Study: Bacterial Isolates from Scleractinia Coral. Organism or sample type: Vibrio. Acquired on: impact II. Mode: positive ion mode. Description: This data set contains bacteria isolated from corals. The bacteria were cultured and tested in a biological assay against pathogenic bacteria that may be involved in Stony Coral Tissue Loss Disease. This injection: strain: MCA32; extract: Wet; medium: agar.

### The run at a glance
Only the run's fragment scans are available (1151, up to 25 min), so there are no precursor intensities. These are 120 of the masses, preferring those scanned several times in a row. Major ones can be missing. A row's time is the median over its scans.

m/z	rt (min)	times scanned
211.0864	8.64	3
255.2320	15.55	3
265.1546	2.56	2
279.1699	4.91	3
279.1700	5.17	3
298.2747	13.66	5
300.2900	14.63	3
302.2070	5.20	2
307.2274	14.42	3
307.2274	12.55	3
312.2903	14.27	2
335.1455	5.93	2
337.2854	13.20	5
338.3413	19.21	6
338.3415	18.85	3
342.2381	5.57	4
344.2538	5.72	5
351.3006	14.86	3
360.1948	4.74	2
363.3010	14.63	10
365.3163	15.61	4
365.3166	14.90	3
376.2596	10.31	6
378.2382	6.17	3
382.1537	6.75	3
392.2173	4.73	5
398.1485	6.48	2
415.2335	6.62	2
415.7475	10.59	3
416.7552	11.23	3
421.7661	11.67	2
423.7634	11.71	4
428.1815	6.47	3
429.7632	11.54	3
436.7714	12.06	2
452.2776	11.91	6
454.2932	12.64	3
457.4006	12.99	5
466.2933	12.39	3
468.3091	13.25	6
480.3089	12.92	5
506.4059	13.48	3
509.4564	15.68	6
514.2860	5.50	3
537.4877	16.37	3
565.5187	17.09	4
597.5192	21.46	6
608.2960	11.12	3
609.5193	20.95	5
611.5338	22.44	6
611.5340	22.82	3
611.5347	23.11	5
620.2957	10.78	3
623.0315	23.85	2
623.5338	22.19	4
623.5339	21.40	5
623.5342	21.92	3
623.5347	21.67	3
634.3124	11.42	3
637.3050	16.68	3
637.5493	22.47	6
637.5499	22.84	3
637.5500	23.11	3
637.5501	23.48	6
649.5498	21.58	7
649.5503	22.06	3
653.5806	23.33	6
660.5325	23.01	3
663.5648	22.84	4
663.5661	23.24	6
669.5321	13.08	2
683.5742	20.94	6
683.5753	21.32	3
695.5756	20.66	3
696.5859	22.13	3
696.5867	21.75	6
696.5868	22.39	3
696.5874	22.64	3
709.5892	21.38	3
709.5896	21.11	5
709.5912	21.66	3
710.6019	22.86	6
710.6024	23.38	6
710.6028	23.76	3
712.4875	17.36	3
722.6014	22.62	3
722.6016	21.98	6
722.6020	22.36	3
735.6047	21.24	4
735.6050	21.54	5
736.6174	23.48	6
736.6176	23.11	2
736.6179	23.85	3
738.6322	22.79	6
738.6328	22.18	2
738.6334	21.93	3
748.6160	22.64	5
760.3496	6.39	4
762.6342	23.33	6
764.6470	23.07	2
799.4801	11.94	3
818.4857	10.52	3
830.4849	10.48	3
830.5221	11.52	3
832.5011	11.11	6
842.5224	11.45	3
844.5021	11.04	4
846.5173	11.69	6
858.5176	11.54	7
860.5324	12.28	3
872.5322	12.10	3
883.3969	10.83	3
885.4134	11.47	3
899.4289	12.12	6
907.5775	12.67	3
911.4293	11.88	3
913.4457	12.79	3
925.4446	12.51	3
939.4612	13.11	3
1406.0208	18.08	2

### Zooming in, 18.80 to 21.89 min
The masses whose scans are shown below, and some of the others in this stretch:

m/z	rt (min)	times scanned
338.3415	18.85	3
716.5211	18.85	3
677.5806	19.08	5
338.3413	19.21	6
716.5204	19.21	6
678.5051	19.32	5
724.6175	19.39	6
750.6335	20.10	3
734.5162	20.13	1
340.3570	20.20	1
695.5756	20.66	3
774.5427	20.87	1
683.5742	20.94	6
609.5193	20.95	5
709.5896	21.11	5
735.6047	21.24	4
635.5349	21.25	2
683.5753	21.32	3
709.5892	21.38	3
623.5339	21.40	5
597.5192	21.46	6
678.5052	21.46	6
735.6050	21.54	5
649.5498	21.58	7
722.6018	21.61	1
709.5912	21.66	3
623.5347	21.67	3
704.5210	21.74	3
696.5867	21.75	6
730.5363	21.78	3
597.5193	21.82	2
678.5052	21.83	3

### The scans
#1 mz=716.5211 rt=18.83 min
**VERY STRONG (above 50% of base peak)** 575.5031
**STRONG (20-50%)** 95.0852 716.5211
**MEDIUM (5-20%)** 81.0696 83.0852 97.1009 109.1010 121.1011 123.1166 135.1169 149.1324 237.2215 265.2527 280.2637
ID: Fragments are those of a phosphatidylethanolamine. Mass fits PE 34:2, C39H74NO8P, as [M+H]+. Only the total of carbons and double bonds is known.
Peak formulas, by exact mass:
- m/z 81.0696 C6H9+
- m/z 83.0852 C6H11+
- m/z 95.0852 C7H11+
- m/z 97.1009 C7H13+
- m/z 109.1010 C8H13+
- m/z 121.1011 C9H13+
- m/z 123.1166 C9H15+
- m/z 135.1169 C10H15+
- m/z 149.1324 C11H17+
- m/z 237.2215 C16H29O+
- m/z 265.2527 C18H33O+
- m/z 280.2637 C18H34NO+
- m/z 575.5031 C37H67O4+ (C2H8NO4P lost)
- m/z 716.5211 precursor

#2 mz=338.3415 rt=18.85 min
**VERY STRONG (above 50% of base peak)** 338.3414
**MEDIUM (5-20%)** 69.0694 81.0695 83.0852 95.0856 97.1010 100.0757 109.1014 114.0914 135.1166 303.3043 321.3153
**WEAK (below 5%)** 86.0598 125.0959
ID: Level 3: C22H43NO | [M+H]+ | FA 22:1 amide or isomer. Double-bond position and branching are not determined.
Peak formulas, by exact mass:
- m/z 69.0694 C5H9+
- m/z 81.0695 C6H9+
- m/z 83.0852 C6H11+
- m/z 95.0856 C7H11+
- m/z 97.1010 C7H13+
- m/z 100.0757 C5H10NO+
- m/z 109.1014 C8H13+
- m/z 114.0914 C6H12NO+
- m/z 135.1166 C10H15+
- m/z 303.3043 C22H39+ (H2O + NH3 lost)
- m/z 321.3153 C22H41O+ (NH3 lost)
- m/z 338.3414 precursor

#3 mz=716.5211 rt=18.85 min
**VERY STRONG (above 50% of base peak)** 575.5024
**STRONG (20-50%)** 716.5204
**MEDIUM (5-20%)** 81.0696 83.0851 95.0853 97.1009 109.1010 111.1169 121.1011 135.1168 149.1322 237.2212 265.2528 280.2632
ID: Lipid: PE 34:2 (C39H74NO8P, [M+H]+). Sum composition; the individual chains are not resolved.
Peak formulas, by exact mass:
- m/z 81.0696 C6H9+
- m/z 83.0851 C6H11+
- m/z 95.0853 C7H11+
- m/z 97.1009 C7H13+
- m/z 109.1010 C8H13+
- m/z 111.1169 C8H15+
- m/z 121.1011 C9H13+
- m/z 135.1168 C10H15+
- m/z 149.1322 C11H17+
- m/z 237.2212 C16H29O+
- m/z 265.2528 C18H33O+
- m/z 280.2632 C18H34NO+
- m/z 575.5024 C37H67O4+ (C2H8NO4P lost)
- m/z 716.5204 precursor

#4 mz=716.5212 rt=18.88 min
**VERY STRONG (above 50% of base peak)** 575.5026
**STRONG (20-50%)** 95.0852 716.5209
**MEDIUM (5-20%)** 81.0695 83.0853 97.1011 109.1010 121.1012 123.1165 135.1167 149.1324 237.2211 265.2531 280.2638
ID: [M+H]+ of PE 34:2, C39H74NO8P (rule-based lipid annotation).
Peak formulas, by exact mass:
- m/z 81.0695 C6H9+
- m/z 83.0853 C6H11+
- m/z 95.0852 C7H11+
- m/z 97.1011 C7H13+
- m/z 109.1010 C8H13+
- m/z 121.1012 C9H13+
- m/z 123.1165 C9H15+
- m/z 135.1167 C10H15+
- m/z 149.1324 C11H17+
- m/z 237.2211 C16H29O+
- m/z 265.2531 C18H33O+
- m/z 280.2638 C18H34NO+
- m/z 575.5026 C37H67O4+ (C2H8NO4P lost)
- m/z 716.5209 precursor

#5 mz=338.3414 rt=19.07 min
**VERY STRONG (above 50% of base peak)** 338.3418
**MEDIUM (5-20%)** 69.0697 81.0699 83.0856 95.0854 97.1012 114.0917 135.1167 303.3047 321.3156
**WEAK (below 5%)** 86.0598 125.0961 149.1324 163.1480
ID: Tentative: FA 22:1 amide (C22H43NO, [M+H]+). The chain is known only by its carbons and double bonds.
Peak formulas, by exact mass:
- m/z 69.0697 C5H9+
- m/z 81.0699 C6H9+
- m/z 83.0856 C6H11+
- m/z 95.0854 C7H11+
- m/z 97.1012 C7H13+
- m/z 114.0917 C6H12NO+
- m/z 135.1167 C10H15+
- m/z 149.1324 C11H17+
- m/z 303.3047 C22H39+ (H2O + NH3 lost)
- m/z 321.3156 C22H41O+ (NH3 lost)
- m/z 338.3418 precursor

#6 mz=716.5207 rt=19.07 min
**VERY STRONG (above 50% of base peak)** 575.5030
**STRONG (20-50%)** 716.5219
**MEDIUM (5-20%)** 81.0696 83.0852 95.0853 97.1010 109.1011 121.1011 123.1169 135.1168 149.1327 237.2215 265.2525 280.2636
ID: Lipid: PE 34:2 (C39H74NO8P, [M+H]+).
Peak formulas, by exact mass:
- m/z 81.0696 C6H9+
- m/z 83.0852 C6H11+
- m/z 95.0853 C7H11+
- m/z 97.1010 C7H13+
- m/z 109.1011 C8H13+
- m/z 121.1011 C9H13+
- m/z 123.1169 C9H15+
- m/z 135.1168 C10H15+
- m/z 149.1327 C11H17+
- m/z 237.2215 C16H29O+
- m/z 265.2525 C18H33O+
- m/z 280.2636 C18H34NO+
- m/z 575.5030 C37H67O4+ (C2H8NO4P lost)
- m/z 716.5219 precursor

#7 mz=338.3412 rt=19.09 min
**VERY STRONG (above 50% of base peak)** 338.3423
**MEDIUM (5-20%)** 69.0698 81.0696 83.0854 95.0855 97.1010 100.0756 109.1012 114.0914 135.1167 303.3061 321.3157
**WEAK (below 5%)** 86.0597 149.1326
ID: [M+H]+ of C22H43NO. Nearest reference: FA 22:1 amide; the fit is partial. Double-bond position and branching are not determined.
Peak formulas, by exact mass:
- m/z 69.0698 C5H9+
- m/z 81.0696 C6H9+
- m/z 83.0854 C6H11+
- m/z 95.0855 C7H11+
- m/z 97.1010 C7H13+
- m/z 100.0756 C5H10NO+
- m/z 109.1012 C8H13+
- m/z 114.0914 C6H12NO+
- m/z 135.1167 C10H15+
- m/z 149.1326 C11H17+
- m/z 321.3157 C22H41O+ (NH3 lost)
- m/z 338.3423 precursor

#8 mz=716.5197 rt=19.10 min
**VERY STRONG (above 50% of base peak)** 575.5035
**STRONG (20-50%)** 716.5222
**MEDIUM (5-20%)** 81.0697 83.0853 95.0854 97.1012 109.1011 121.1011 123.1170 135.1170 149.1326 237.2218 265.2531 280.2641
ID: PE 34:2, C39H74NO8P, [M+H]+; phosphatidylethanolamine by its class-specific fragments.
Peak formulas, by exact mass:
- m/z 81.0697 C6H9+
- m/z 83.0853 C6H11+
- m/z 95.0854 C7H11+
- m/z 97.1012 C7H13+
- m/z 109.1011 C8H13+
- m/z 121.1011 C9H13+
- m/z 123.1170 C9H15+
- m/z 135.1170 C10H15+
- m/z 149.1326 C11H17+
- m/z 237.2218 C16H29O+
- m/z 265.2531 C18H33O+
- m/z 280.2641 C18H34NO+
- m/z 575.5035 C37H67O4+ (C2H8NO4P lost)
- m/z 716.5222 precursor

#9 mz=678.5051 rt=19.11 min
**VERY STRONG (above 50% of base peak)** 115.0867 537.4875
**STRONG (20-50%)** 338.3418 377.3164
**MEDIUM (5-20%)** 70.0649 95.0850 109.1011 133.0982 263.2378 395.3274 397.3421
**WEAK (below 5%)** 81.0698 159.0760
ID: Lipid: PE 31:0 (C36H72NO8P, [M+H]+). Sum composition; the individual chains are not resolved.
Peak formulas, by exact mass:
- m/z 70.0649 C4H8N+
- m/z 81.0698 C6H9+
- m/z 95.0850 C7H11+
- m/z 109.1011 C8H13+
- m/z 263.2378 C18H31O+
- m/z 338.3418 C22H44NO+
- m/z 377.3164 C21H46O3P+
- m/z 395.3274 C21H48O4P+
- m/z 537.4875 C34H65O4+ (C2H8NO4P lost)

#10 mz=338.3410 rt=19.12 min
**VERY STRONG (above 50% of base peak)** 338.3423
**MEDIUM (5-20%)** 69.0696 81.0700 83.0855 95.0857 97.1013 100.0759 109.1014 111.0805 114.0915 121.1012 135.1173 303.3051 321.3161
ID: [M+H]+ of C22H43NO. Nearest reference: FA 22:1 amide; the fit is partial.
Peak formulas, by exact mass:
- m/z 69.0696 C5H9+
- m/z 81.0700 C6H9+
- m/z 83.0855 C6H11+
- m/z 95.0857 C7H11+
- m/z 97.1013 C7H13+
- m/z 100.0759 C5H10NO+
- m/z 109.1014 C8H13+
- m/z 111.0805 C7H11O+
- m/z 114.0915 C6H12NO+
- m/z 121.1012 C9H13+
- m/z 135.1173 C10H15+
- m/z 303.3051 C22H39+ (H2O + NH3 lost)
- m/z 321.3161 C22H41O+ (NH3 lost)
- m/z 338.3423 precursor

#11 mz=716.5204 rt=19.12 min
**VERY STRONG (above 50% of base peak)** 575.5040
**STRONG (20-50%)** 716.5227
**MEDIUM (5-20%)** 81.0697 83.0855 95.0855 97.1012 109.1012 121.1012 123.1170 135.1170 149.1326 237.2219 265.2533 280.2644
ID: Level 3: PE 34:2 | C39H74NO8P | [M+H]+.
Peak formulas, by exact mass:
- m/z 81.0697 C6H9+
- m/z 83.0855 C6H11+
- m/z 95.0855 C7H11+
- m/z 97.1012 C7H13+
- m/z 109.1012 C8H13+
- m/z 121.1012 C9H13+
- m/z 123.1170 C9H15+
- m/z 135.1170 C10H15+
- m/z 149.1326 C11H17+
- m/z 237.2219 C16H29O+
- m/z 265.2533 C18H33O+
- m/z 280.2644 C18H34NO+
- m/z 575.5040 C37H67O4+ (C2H8NO4P lost)
- m/z 716.5227 precursor

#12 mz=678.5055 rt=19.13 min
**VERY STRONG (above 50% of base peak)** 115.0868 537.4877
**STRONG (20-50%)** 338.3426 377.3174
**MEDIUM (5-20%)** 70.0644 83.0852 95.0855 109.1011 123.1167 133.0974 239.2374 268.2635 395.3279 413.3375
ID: [M+H]+ of PE 31:0, C36H72NO8P (rule-based lipid annotation).
Peak formulas, by exact mass:
- m/z 70.0644 C4H8N+
- m/z 83.0852 C6H11+
- m/z 95.0855 C7H11+
- m/z 109.1011 C8H13+
- m/z 123.1167 C9H15+
- m/z 239.2374 C16H31O+
- m/z 268.2635 C17H34NO+
- m/z 338.3426 C22H44NO+
- m/z 377.3174 C21H46O3P+
- m/z 395.3279 C21H48O4P+
- m/z 537.4877 C34H65O4+ (C2H8NO4P lost)

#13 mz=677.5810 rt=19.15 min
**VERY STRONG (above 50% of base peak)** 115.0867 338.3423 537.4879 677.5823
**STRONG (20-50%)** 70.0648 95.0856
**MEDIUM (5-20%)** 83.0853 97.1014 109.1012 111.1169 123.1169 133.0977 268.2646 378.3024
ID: Likely formula C41H76N2O5 ([M+H]+, ion C41H77N2O5+).
Peak formulas, by exact mass:
- m/z 70.0648 C4H8N+
- m/z 83.0853 C6H11+
- m/z 95.0856 C7H11+
- m/z 97.1014 C7H13+
- m/z 109.1012 C8H13+
- m/z 111.1169 C8H15+
- m/z 115.0867 C5H11N2O+
- m/z 123.1169 C9H15+
- m/z 133.0977 C5H13N2O2+
- m/z 268.2646 C17H34NO+
- m/z 338.3423 C22H44NO+
- m/z 537.4879 C34H65O4+ (C7H12N2O lost)
- m/z 677.5823 precursor
Possible structures for C41H76N2O5 [M+H]+ (probability):
- CCCCCCCCC=CCCCCCCCC(=O)OC(C=CCCCCCCCC)CCCCCCC(=O)NC(CCCN)C(=O)O, p=27%
- CCCCCC=CCC=CCCCCCCCCCCCC(=O)OC(CCCCCC)CCCCCCC(=O)NC(CCCN)C(=O)O, p=3%
- something else, p=70%

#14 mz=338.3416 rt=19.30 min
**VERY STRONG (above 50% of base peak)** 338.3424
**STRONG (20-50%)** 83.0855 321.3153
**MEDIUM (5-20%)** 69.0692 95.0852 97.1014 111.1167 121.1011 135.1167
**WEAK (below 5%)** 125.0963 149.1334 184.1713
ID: Ion formula C22H44NO+; adduct and structure open. Class: Fatty Acyls.
Peak formulas, by exact mass:
- m/z 69.0692 C5H9+
- m/z 83.0855 C6H11+
- m/z 95.0852 C7H11+
- m/z 97.1014 C7H13+
- m/z 111.1167 C8H15+
- m/z 121.1011 C9H13+
- m/z 125.0963 C8H13O+
- m/z 135.1167 C10H15+
- m/z 149.1334 C11H17+
- m/z 321.3153 C22H41O+ (NH3 lost)
- m/z 338.3424 precursor

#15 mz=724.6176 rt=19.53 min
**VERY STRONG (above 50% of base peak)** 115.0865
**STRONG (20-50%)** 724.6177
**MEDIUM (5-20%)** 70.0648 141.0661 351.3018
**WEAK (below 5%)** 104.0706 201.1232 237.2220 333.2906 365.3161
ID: Fragments with one fitting formula: 141.0661 C6H9N2O2+, 115.0865 C5H11N2O+, 70.0648 C4H8N+. Formula candidates: C42H82N3O6+, score 0.14.

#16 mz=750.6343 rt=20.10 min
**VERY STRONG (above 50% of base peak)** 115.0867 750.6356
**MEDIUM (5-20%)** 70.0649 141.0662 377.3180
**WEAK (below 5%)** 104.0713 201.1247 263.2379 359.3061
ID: Fragments with one fitting formula: 141.0662 C6H9N2O2+, 115.0867 C5H11N2O+, 70.0649 C4H8N+.

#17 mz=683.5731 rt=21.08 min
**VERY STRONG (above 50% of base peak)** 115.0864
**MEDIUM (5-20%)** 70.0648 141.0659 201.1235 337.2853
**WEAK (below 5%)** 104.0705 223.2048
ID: Fragments with one fitting formula: 141.0659 C6H9N2O2+, 115.0864 C5H11N2O+, 70.0648 C4H8N+. Formula candidates: C43H75N2O4+, score 0.10.

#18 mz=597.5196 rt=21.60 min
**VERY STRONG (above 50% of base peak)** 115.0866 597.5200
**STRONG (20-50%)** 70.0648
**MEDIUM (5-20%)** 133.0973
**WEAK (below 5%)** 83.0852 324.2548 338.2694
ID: Likely formula C35H68N2O5 ([M+H]+, ion C35H69N2O5+). Class: Carboxylic acids and derivatives.
Peak formulas, by exact mass:
- m/z 70.0648 C4H8N+
- m/z 115.0866 C5H11N2O+
- m/z 133.0973 C5H13N2O2+
- m/z 338.2694 C20H36NO3+
- m/z 597.5200 precursor
Possible structures for C35H68N2O5 [M+H]+ (probability):
- CCCCCCCCCCCCCCCC(=O)OC(CCCCCCCCCCC)CC(=O)NC(CCCN)C(=O)O (in silico), p=17%
- CCCCCCCCCCCCCCCC(=O)OC(CCCCCC)CCCCCCC(=O)NC(CCCN)C(=O)O, p=13%
- something else, p=70%

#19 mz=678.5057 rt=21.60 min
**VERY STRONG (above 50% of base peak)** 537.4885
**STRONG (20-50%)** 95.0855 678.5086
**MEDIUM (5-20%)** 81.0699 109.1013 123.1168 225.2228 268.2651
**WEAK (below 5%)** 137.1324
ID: [M+H]+ of PE 31:0, C36H72NO8P (rule-based lipid annotation).
Peak formulas, by exact mass:
- m/z 81.0699 C6H9+
- m/z 95.0855 C7H11+
- m/z 109.1013 C8H13+
- m/z 123.1168 C9H15+
- m/z 137.1324 C10H17+
- m/z 537.4885 C34H65O4+ (C2H8NO4P lost)
- m/z 678.5086 precursor

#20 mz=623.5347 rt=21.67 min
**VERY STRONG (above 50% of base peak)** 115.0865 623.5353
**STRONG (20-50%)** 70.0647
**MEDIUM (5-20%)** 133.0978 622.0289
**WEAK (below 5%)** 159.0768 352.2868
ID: Likely formula C37H70N2O5 ([M+H]+, ion C37H71N2O5+). Class: Carboxylic acids and derivatives.
Peak formulas, by exact mass:
- m/z 70.0647 C4H8N+
- m/z 115.0865 C5H11N2O+
- m/z 133.0978 C5H13N2O2+
- m/z 623.5353 precursor
Possible structures for C37H70N2O5 [M+H]+ (probability):
- CCCCCCC=CCCCCCCCC(=O)OC(CCCCCCCCCCCCC)CC(=O)NC(CCCN)C(=O)O (in silico), p=12%
- CCCCCCC=CCCCCCCCC(=O)OC(CCCCCCCC)CCCCCCC(=O)NC(CCCN)C(=O)O, p=10%
- CCCCCCC=CCCCCCCCC(=O)OC(CCCCCCC)CCCCCCCC(=O)NC(CCCN)C(=O)O (in silico), p=3%
- something else, p=75%

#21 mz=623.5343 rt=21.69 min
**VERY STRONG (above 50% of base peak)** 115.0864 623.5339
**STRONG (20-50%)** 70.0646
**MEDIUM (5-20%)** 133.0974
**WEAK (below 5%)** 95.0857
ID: Ion formula C37H71N2O5+; adduct and structure open.
Peak formulas, by exact mass:
- m/z 70.0646 C4H8N+
- m/z 115.0864 C5H11N2O+
- m/z 133.0974 C5H13N2O2+
- m/z 623.5339 precursor

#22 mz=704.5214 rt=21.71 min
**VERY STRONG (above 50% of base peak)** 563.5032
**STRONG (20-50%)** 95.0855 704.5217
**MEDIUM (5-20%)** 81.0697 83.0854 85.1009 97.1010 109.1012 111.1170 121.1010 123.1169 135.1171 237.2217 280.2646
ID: Fragments are those of a phosphatidylethanolamine. Mass fits PE 33:1, C38H74NO8P, as [M+H]+. Sum composition; the individual chains are not resolved.
Peak formulas, by exact mass:
- m/z 81.0697 C6H9+
- m/z 83.0854 C6H11+
- m/z 85.1009 C6H13+
- m/z 95.0855 C7H11+
- m/z 97.1010 C7H13+
- m/z 109.1012 C8H13+
- m/z 111.1170 C8H15+
- m/z 121.1010 C9H13+
- m/z 123.1169 C9H15+
- m/z 135.1171 C10H15+
- m/z 237.2217 C16H29O+
- m/z 280.2646 C18H34NO+
- m/z 563.5032 C36H67O4+ (C2H8NO4P lost)
- m/z 704.5217 precursor

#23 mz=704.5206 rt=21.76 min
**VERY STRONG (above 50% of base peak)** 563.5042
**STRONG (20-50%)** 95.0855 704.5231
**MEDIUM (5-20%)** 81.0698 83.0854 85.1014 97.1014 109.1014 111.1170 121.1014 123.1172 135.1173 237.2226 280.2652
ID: phosphatidylethanolamine; PE 33:1; C38H74NO8P; [M+H]+. Sum composition; the individual chains are not resolved.
Peak formulas, by exact mass:
- m/z 81.0698 C6H9+
- m/z 83.0854 C6H11+
- m/z 85.1014 C6H13+
- m/z 95.0855 C7H11+
- m/z 97.1014 C7H13+
- m/z 109.1014 C8H13+
- m/z 111.1170 C8H15+
- m/z 121.1014 C9H13+
- m/z 123.1172 C9H15+
- m/z 135.1173 C10H15+
- m/z 563.5042 C36H67O4+ (C2H8NO4P lost)
- m/z 704.5231 precursor

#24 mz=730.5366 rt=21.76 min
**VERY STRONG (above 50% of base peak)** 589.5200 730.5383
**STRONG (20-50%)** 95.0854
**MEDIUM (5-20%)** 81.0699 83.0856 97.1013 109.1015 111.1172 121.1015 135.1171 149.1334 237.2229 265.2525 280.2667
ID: Level 3: PE 35:2 | C40H76NO8P | [M+H]+. Sum composition; the individual chains are not resolved.
Peak formulas, by exact mass:
- m/z 81.0699 C6H9+
- m/z 83.0856 C6H11+
- m/z 95.0854 C7H11+
- m/z 97.1013 C7H13+
- m/z 109.1015 C8H13+
- m/z 111.1172 C8H15+
- m/z 121.1015 C9H13+
- m/z 135.1171 C10H15+
- m/z 149.1334 C11H17+
- m/z 265.2525 C18H33O+
- m/z 589.5200 C38H69O4+ (C2H8NO4P lost)
- m/z 730.5383 precursor

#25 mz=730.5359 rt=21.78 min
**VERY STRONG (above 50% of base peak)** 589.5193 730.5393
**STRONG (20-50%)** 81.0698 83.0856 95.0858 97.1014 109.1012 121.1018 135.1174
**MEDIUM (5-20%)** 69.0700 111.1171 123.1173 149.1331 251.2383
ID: Lipid: PE 35:2 (C40H76NO8P, [M+H]+). Only the total of carbons and double bonds is known.
Peak formulas, by exact mass:
- m/z 69.0700 C5H9+
- m/z 81.0698 C6H9+
- m/z 83.0856 C6H11+
- m/z 95.0858 C7H11+
- m/z 97.1014 C7H13+
- m/z 109.1012 C8H13+
- m/z 111.1171 C8H15+
- m/z 121.1018 C9H13+
- m/z 123.1173 C9H15+
- m/z 135.1174 C10H15+
- m/z 149.1331 C11H17+
- m/z 589.5193 C38H69O4+ (C2H8NO4P lost)
- m/z 730.5393 precursor

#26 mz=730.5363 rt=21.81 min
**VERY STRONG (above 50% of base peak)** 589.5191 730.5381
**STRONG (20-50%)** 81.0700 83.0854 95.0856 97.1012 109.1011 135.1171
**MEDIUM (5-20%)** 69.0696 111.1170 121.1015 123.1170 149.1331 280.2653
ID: phosphatidylethanolamine; PE 35:2; C40H76NO8P; [M+H]+.
Peak formulas, by exact mass:
- m/z 69.0696 C5H9+
- m/z 81.0700 C6H9+
- m/z 83.0854 C6H11+
- m/z 95.0856 C7H11+
- m/z 97.1012 C7H13+
- m/z 109.1011 C8H13+
- m/z 111.1170 C8H15+
- m/z 121.1015 C9H13+
- m/z 123.1170 C9H15+
- m/z 135.1171 C10H15+
- m/z 149.1331 C11H17+
- m/z 589.5191 C38H69O4+ (C2H8NO4P lost)
- m/z 730.5381 precursor

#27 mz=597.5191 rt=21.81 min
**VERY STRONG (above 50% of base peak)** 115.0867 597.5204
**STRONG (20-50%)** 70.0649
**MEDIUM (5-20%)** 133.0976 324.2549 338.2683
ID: Likely formula C35H68N2O5 ([M+H]+, ion C35H69N2O5+).
Peak formulas, by exact mass:
- m/z 70.0649 C4H8N+
- m/z 115.0867 C5H11N2O+
- m/z 133.0976 C5H13N2O2+
- m/z 338.2683 C20H36NO3+
- m/z 597.5204 precursor
Possible structures for C35H68N2O5 [M+H]+ (probability):
- CCCCCCCCCCCCCCCC(=O)OC(CCCCCCCCCCC)CC(=O)NC(CCCN)C(=O)O (in silico), p=17%
- CCCCCCCCCCCCCCCC(=O)OC(CCCCCC)CCCCCCC(=O)NC(CCCN)C(=O)O, p=13%
- something else, p=70%

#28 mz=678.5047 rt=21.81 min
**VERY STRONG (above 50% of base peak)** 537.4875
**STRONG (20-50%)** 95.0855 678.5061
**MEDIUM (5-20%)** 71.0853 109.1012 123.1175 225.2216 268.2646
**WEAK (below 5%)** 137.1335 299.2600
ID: Fragments are those of a phosphatidylethanolamine. Mass fits PE 31:0, C36H72NO8P, as [M+H]+. Sum composition; the individual chains are not resolved.
Peak formulas, by exact mass:
- m/z 71.0853 C5H11+
- m/z 95.0855 C7H11+
- m/z 109.1012 C8H13+
- m/z 123.1175 C9H15+
- m/z 225.2216 C15H29O+
- m/z 537.4875 C34H65O4+ (C2H8NO4P lost)
- m/z 678.5061 precursor

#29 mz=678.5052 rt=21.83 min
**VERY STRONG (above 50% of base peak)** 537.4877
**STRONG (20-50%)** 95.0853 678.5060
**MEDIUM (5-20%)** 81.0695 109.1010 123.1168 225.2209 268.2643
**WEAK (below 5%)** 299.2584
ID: phosphatidylethanolamine; PE 31:0; C36H72NO8P; [M+H]+.
Peak formulas, by exact mass:
- m/z 81.0695 C6H9+
- m/z 95.0853 C7H11+
- m/z 109.1010 C8H13+
- m/z 123.1168 C9H15+
- m/z 225.2209 C15H29O+
- m/z 268.2643 C17H34NO+
- m/z 299.2584 C18H35O3+
- m/z 537.4877 C34H65O4+ (C2H8NO4P lost)
- m/z 678.5060 precursor

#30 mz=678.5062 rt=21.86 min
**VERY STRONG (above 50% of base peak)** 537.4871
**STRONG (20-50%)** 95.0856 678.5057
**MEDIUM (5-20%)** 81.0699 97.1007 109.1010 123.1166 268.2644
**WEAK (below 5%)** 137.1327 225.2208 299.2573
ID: Fragments are those of a phosphatidylethanolamine. Mass fits PE 31:0, C36H72NO8P, as [M+H]+.
Peak formulas, by exact mass:
- m/z 81.0699 C6H9+
- m/z 95.0856 C7H11+
- m/z 97.1007 C7H13+
- m/z 109.1010 C8H13+
- m/z 123.1166 C9H15+
- m/z 225.2208 C15H29O+
- m/z 268.2644 C17H34NO+
- m/z 537.4871 C34H65O4+ (C2H8NO4P lost)
- m/z 678.5057 precursor

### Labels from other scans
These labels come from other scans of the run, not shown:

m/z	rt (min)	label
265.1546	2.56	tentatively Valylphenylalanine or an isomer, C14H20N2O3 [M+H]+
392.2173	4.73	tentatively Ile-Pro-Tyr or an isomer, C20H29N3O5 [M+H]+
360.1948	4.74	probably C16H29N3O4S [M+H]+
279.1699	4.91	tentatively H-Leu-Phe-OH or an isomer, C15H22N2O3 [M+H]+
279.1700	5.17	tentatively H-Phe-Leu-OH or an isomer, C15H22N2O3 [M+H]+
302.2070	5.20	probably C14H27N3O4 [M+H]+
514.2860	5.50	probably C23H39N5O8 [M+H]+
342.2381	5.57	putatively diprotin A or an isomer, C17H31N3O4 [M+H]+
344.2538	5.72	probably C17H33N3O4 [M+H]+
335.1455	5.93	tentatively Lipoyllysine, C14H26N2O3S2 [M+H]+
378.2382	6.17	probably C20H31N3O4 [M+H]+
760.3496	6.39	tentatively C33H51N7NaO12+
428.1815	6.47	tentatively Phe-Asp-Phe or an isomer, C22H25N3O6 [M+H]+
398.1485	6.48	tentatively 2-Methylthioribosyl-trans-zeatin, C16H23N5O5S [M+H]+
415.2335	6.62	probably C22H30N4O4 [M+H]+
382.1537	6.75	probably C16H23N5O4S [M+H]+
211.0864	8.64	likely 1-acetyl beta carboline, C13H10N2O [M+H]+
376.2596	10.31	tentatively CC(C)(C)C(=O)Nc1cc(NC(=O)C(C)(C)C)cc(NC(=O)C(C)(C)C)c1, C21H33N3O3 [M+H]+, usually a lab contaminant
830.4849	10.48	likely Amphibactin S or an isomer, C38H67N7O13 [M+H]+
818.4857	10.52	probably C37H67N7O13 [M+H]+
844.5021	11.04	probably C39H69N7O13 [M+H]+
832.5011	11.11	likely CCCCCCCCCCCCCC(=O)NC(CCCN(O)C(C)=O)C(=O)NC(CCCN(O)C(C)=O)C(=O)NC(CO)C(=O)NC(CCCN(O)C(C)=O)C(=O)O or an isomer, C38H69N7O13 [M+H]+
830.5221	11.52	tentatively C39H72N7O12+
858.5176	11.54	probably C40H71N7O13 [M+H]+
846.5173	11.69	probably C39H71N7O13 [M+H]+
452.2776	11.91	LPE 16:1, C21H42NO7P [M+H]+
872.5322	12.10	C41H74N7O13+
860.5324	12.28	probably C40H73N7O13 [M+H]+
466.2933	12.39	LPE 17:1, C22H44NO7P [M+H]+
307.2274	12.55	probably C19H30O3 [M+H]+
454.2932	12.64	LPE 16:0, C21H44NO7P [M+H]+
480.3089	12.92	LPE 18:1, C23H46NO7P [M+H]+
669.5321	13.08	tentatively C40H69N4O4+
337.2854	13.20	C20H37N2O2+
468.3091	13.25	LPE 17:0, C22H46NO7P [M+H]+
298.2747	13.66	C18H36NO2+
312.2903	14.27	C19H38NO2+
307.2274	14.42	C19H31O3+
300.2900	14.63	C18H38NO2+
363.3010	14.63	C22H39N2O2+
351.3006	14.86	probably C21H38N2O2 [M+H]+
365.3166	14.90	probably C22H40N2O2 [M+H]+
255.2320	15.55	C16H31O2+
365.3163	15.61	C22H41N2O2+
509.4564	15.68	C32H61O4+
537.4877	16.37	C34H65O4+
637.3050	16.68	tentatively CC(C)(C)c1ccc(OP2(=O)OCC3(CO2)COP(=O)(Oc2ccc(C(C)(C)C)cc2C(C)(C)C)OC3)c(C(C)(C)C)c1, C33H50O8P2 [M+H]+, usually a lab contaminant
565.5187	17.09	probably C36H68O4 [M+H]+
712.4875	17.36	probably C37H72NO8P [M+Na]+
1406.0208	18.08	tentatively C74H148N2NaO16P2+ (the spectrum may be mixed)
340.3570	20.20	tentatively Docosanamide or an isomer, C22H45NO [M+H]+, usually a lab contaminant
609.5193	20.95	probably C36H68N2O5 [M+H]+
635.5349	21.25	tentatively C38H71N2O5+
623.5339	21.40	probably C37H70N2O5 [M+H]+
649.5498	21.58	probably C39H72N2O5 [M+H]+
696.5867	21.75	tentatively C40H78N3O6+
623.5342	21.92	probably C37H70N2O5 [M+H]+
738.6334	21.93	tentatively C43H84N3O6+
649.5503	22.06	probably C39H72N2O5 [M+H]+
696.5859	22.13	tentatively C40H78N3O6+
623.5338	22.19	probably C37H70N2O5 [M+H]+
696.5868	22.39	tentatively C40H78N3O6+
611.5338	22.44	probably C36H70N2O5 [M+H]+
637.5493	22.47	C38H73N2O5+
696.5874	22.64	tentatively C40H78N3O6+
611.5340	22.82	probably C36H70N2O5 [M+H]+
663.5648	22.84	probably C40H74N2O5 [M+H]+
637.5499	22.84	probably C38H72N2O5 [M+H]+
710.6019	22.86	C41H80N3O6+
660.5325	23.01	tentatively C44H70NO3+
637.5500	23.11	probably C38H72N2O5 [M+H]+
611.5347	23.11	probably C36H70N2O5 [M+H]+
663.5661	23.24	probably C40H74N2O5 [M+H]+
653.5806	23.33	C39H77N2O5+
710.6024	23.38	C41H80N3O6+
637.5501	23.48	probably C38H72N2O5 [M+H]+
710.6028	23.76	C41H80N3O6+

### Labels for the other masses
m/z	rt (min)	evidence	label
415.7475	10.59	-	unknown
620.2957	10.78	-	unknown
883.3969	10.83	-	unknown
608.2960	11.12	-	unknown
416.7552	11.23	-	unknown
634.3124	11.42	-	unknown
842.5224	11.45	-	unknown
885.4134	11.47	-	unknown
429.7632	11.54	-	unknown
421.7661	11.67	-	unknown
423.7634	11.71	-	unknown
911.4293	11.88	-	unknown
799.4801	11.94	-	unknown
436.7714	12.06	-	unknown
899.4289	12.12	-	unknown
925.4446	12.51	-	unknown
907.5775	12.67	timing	probably [2M+H]+ of the molecule that gives 454.2932 (LPE 16:0)
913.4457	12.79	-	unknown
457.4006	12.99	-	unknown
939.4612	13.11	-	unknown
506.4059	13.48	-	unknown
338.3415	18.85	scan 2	tentatively FA 22:1 amide or an isomer, C22H43NO [M+H]+, usually a lab contaminant
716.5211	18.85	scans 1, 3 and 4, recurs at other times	PE 34:2, C39H74NO8P [M+H]+ (perhaps background, or a peak's tail)
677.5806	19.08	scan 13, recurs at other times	probably C41H76N2O5 [M+H]+ (perhaps background, or a peak's tail)
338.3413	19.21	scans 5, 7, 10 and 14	tentatively FA 22:1 amide or an isomer, C22H43NO [M+H]+, usually a lab contaminant
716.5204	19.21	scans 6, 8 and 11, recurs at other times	PE 34:2, C39H74NO8P [M+H]+ (perhaps background, or a peak's tail)
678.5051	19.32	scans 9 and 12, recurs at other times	PE 31:0, C36H72NO8P [M+H]+ (perhaps background, or a peak's tail)
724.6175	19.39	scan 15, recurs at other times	unknown (perhaps background, or a peak's tail)
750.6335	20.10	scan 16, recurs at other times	unknown (perhaps background, or a peak's tail)
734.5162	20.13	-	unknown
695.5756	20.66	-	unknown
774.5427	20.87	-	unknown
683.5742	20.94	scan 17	unknown
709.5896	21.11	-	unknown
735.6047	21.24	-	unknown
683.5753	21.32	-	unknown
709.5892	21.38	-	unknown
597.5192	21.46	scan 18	probably C35H68N2O5 [M+H]+
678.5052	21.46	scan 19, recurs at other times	PE 31:0, C36H72NO8P [M+H]+ (perhaps background, or a peak's tail)
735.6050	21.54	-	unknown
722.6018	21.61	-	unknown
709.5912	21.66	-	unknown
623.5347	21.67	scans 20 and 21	probably C37H70N2O5 [M+H]+
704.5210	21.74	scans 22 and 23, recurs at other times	PE 33:1, C38H74NO8P [M+H]+ (perhaps background, or a peak's tail)
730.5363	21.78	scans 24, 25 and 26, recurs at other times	PE 35:2, C40H76NO8P [M+H]+ (perhaps background, or a peak's tail)
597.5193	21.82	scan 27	probably C35H68N2O5 [M+H]+
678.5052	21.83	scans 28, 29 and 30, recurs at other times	PE 31:0, C36H72NO8P [M+H]+ (perhaps background, or a peak's tail)
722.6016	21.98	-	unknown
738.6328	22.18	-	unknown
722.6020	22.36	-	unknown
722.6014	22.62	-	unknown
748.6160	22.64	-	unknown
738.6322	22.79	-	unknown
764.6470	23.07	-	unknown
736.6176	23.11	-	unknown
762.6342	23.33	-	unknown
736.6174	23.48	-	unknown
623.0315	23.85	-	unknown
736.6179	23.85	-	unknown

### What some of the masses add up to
- At 12.64 min, 2 masses probably come from one molecule, LPE 16:0 (C21H44NO7P): 454.2932 [M+H]+ and 907.5775 [2M+H]+.